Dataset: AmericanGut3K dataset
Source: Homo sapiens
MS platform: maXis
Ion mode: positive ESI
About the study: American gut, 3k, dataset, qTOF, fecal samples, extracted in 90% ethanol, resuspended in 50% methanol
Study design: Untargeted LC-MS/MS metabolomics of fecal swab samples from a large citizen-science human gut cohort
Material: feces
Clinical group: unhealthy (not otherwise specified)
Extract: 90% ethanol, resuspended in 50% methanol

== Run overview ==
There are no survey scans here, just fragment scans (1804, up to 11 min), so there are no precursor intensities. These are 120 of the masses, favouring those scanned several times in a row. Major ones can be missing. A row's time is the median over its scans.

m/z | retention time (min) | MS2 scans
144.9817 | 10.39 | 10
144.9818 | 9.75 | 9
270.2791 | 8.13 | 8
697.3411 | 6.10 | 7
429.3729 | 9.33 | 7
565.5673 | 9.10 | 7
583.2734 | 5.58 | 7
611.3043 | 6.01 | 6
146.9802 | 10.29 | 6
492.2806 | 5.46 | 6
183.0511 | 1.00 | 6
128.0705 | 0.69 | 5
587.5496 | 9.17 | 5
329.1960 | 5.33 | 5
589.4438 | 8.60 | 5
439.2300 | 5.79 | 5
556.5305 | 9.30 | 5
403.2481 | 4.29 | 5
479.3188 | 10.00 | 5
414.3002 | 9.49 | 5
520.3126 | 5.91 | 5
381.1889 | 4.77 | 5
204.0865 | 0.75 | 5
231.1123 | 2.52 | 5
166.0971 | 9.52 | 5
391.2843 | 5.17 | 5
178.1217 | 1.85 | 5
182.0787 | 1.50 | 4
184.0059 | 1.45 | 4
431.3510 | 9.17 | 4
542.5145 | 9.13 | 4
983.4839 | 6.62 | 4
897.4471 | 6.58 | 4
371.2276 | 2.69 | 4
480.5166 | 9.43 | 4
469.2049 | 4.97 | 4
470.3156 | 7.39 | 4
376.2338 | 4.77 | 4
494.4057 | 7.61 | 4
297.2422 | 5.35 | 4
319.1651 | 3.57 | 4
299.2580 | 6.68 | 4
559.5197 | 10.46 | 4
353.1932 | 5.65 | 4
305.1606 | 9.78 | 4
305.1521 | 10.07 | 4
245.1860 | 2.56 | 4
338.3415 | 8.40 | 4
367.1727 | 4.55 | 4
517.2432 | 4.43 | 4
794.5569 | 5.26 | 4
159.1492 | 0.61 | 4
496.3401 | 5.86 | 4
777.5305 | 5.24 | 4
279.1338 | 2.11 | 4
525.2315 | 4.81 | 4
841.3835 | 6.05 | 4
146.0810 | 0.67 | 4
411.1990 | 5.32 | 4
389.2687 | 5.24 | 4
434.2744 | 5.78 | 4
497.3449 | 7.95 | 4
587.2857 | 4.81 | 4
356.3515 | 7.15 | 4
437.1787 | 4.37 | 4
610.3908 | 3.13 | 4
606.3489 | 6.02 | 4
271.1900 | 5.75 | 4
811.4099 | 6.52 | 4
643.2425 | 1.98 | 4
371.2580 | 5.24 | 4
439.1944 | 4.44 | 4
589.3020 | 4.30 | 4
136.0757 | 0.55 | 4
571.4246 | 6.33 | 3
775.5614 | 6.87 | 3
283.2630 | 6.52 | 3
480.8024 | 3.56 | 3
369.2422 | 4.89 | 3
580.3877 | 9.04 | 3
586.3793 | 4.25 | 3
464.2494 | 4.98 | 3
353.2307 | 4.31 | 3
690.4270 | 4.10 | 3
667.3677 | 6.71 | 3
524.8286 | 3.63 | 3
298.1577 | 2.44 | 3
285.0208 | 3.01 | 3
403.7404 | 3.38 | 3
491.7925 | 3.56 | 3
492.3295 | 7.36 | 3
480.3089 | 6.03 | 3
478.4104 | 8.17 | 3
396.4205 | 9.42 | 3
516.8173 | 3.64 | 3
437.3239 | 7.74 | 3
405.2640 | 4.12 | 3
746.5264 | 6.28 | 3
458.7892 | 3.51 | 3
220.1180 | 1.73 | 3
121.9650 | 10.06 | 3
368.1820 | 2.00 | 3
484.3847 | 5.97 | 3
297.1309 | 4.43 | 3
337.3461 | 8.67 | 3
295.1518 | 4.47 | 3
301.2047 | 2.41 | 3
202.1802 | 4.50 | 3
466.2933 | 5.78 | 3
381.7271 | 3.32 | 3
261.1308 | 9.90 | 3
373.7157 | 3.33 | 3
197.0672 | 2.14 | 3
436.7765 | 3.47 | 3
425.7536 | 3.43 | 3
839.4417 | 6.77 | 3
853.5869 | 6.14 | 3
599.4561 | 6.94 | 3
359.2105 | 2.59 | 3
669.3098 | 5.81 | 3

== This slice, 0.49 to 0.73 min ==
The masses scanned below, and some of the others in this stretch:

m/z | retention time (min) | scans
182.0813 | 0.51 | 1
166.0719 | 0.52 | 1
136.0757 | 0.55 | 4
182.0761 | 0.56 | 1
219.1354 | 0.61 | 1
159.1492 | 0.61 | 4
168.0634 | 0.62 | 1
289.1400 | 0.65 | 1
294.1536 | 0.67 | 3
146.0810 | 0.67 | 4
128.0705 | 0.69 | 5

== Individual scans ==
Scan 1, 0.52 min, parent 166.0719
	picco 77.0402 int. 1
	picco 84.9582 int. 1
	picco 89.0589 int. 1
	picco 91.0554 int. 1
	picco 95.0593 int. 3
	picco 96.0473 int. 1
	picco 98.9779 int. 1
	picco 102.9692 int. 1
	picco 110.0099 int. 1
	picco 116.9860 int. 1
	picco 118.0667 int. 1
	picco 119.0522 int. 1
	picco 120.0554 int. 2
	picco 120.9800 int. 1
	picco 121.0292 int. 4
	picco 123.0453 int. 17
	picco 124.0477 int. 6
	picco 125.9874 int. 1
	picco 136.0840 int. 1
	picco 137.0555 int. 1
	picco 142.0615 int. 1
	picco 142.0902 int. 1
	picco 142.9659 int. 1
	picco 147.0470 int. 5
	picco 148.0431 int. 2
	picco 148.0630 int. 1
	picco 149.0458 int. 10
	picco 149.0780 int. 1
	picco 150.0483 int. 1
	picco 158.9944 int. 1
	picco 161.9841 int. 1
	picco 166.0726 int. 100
Likely formula C6H7N5O ([M+H]+, ion C6H8N5O+).

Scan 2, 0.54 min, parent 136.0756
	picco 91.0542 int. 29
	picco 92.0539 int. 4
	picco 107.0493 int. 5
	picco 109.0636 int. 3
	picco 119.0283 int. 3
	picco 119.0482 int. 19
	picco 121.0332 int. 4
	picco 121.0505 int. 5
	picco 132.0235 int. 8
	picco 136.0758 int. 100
Composition C8H10NO+; not identified further. May be an in-source fragment. (p = 1.00).
Peak assignments:
91.0542: C7H7+ loss of CH3NO
107.0493: C7H7O+ loss of CH3N
109.0636: C7H9O+ loss of HCN
119.0482: C8H7O+ loss of NH3
136.0758: C8H10NO+ precursor

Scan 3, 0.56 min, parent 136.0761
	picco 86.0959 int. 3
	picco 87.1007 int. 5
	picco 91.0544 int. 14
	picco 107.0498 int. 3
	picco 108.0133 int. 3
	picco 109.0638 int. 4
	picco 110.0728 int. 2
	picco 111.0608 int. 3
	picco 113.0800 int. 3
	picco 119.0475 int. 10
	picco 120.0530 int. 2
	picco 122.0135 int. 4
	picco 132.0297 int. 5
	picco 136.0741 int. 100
Composition C8H10NO+; not identified further. May be an in-source fragment.

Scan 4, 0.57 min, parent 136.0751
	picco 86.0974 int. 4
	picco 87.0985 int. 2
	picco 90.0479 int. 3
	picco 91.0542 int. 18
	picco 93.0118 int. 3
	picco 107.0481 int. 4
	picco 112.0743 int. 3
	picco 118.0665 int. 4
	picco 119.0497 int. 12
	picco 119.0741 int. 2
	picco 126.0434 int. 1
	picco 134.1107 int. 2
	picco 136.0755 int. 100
Composition C8H10NO+; not identified further. This scan alone may not settle the call. (p = 0.97).
Peak assignments:
91.0542: C7H7+ loss of CH3NO
107.0481: C7H7O+ loss of CH3N
119.0497: C8H7O+ loss of NH3
136.0755: C8H10NO+ precursor

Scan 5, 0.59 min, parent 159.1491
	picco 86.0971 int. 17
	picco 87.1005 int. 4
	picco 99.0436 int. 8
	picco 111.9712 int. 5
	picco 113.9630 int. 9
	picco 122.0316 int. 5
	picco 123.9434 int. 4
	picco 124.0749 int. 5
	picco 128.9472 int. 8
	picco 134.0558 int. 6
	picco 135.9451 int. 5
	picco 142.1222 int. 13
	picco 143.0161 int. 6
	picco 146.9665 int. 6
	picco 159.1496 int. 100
Likely formula C8H18N2O ([M+H]+, ion C8H19N2O+).

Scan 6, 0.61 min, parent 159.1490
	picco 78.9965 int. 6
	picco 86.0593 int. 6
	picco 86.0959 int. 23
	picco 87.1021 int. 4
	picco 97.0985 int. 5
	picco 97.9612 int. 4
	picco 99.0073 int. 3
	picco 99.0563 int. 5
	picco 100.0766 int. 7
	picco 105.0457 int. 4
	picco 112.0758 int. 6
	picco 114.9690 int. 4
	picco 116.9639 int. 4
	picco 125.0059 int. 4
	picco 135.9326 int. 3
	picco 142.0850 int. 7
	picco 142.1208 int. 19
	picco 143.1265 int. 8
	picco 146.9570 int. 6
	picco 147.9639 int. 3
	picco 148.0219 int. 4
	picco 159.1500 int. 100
Likely formula C8H18N2O ([M+H]+, ion C8H19N2O+).

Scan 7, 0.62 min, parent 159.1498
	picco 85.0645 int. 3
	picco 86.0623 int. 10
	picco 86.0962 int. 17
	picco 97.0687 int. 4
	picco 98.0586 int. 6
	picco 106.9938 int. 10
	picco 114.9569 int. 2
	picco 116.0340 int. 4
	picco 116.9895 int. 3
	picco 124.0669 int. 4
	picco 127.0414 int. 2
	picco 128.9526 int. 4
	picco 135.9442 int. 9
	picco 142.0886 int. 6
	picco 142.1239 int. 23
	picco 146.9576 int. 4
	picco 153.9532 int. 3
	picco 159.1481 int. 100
Likely formula C8H18N2O ([M+H]+, ion C8H19N2O+).

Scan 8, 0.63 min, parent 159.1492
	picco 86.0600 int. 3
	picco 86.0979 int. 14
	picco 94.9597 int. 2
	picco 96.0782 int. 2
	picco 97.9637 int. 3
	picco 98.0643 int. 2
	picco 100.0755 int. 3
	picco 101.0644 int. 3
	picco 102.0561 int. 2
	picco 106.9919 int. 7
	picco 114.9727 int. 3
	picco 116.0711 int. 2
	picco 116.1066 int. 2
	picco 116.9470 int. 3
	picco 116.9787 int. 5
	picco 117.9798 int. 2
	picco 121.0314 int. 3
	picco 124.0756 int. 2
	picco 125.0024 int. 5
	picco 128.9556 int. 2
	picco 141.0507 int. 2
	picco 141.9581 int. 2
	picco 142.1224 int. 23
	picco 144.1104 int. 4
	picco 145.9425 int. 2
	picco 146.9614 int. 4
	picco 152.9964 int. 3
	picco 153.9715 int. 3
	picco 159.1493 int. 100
Likely formula C8H18N2O ([M+H]+, ion C8H19N2O+).

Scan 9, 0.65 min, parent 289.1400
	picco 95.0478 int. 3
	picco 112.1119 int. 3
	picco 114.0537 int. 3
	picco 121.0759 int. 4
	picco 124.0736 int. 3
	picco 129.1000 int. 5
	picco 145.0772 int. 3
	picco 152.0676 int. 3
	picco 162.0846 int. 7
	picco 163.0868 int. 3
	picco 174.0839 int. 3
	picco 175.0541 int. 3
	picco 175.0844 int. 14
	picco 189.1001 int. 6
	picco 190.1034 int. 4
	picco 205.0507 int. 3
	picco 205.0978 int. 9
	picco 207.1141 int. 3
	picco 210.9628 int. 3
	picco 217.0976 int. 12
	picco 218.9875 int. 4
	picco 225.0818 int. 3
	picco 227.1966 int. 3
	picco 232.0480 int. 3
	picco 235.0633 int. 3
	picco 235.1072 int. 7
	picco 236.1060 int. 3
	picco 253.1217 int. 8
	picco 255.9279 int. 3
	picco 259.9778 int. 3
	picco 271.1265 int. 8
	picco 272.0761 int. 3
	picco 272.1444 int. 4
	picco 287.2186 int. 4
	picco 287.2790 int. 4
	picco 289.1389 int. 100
Best ion formula, uncertain: C12H21N2O6+.

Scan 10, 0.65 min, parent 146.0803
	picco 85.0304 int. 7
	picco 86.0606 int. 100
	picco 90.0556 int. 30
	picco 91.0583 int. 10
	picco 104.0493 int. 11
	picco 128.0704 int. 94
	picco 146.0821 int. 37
Best ion formula, uncertain: C6H12NO3+. (p = 0.57).
Peak assignments:
86.0606: C4H8NO+ loss of C2H4O2
90.0556: C3H8NO2+ loss of C3H4O
128.0704: C6H10NO2+ loss of H2O
146.0821: C6H12NO3+ precursor

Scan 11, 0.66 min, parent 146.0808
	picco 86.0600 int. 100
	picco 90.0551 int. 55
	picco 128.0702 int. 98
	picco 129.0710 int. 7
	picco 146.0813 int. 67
Best ion formula, uncertain: C6H12NO3+. (p = 0.57).
Peak assignments:
86.0600: C4H8NO+ loss of C2H4O2
90.0551: C3H8NO2+ loss of C3H4O
128.0702: C6H10NO2+ loss of H2O
146.0813: C6H12NO3+ precursor

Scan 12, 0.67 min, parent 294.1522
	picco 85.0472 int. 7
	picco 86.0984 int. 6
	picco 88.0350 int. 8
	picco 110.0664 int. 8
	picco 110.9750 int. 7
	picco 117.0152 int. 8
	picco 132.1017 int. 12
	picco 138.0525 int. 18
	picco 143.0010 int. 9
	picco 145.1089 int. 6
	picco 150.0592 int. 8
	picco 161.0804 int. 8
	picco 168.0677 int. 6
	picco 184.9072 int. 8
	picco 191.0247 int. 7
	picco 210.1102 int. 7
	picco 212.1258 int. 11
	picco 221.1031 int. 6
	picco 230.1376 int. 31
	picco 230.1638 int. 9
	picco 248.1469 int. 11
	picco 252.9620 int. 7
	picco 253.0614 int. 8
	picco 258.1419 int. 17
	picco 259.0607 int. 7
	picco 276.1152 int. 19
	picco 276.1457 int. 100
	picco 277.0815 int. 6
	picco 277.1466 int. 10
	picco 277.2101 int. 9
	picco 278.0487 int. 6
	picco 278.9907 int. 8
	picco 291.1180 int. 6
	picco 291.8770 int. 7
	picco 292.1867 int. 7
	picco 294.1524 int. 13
Neutral losses: CH2O2 to 248.1469.

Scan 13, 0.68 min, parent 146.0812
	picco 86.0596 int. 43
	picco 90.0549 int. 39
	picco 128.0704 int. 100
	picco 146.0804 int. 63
Best ion formula, uncertain: C6H12NO3+. (p = 0.57).
Peak assignments:
86.0596: C4H8NO+ loss of C2H4O2
90.0549: C3H8NO2+ loss of C3H4O
128.0704: C6H10NO2+ loss of H2O
146.0804: C6H12NO3+ precursor

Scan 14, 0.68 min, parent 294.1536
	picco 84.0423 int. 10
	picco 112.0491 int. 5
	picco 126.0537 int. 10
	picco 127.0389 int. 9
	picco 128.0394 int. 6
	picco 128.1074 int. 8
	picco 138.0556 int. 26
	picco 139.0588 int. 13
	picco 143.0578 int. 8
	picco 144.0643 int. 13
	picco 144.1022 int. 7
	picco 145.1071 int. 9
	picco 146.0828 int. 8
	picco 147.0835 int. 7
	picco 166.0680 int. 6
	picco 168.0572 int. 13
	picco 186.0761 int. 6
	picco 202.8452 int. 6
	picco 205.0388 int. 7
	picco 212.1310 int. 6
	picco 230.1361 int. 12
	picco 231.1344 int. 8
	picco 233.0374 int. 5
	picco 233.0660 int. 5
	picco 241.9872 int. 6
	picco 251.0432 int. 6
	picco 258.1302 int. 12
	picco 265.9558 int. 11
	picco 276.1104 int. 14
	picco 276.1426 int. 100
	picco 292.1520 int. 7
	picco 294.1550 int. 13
Composition C12H24NO7+; not identified further. This scan alone may not settle the call. (p = 0.93).
Peak assignments:
126.0537: C6H8NO2+
127.0389: C6H7O3+
128.1074: C7H14NO+ loss of C5H10O6
138.0556: C7H8NO2+
144.0643: C6H10NO3+ loss of C6H14O4
144.1022: C7H14NO2+ loss of C5H10O5
276.1426: C12H22NO6+ loss of H2O
294.1550: C12H24NO7+ precursor

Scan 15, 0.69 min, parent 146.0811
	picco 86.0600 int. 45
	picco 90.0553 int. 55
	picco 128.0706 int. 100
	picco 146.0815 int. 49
Best ion formula, uncertain: C6H12NO3+. (p = 0.57).
Peak assignments:
86.0600: C4H8NO+ loss of C2H4O2
90.0553: C3H8NO2+ loss of C3H4O
128.0706: C6H10NO2+ loss of H2O
146.0815: C6H12NO3+ precursor

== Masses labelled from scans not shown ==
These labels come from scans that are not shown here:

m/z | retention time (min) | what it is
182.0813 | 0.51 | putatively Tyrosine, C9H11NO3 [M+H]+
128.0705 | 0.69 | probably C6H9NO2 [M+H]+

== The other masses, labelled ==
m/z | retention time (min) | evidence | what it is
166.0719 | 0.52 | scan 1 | probably C6H7N5O [M+H]+
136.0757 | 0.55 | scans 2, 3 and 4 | C8H10NO+
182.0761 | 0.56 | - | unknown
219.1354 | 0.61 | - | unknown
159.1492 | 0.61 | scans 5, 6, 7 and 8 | probably C8H18N2O [M+H]+
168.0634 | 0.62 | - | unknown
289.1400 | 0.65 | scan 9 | tentatively C12H21N2O6+
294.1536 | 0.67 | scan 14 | probably C12H24NO7+
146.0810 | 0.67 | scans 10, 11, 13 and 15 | tentatively C6H12NO3+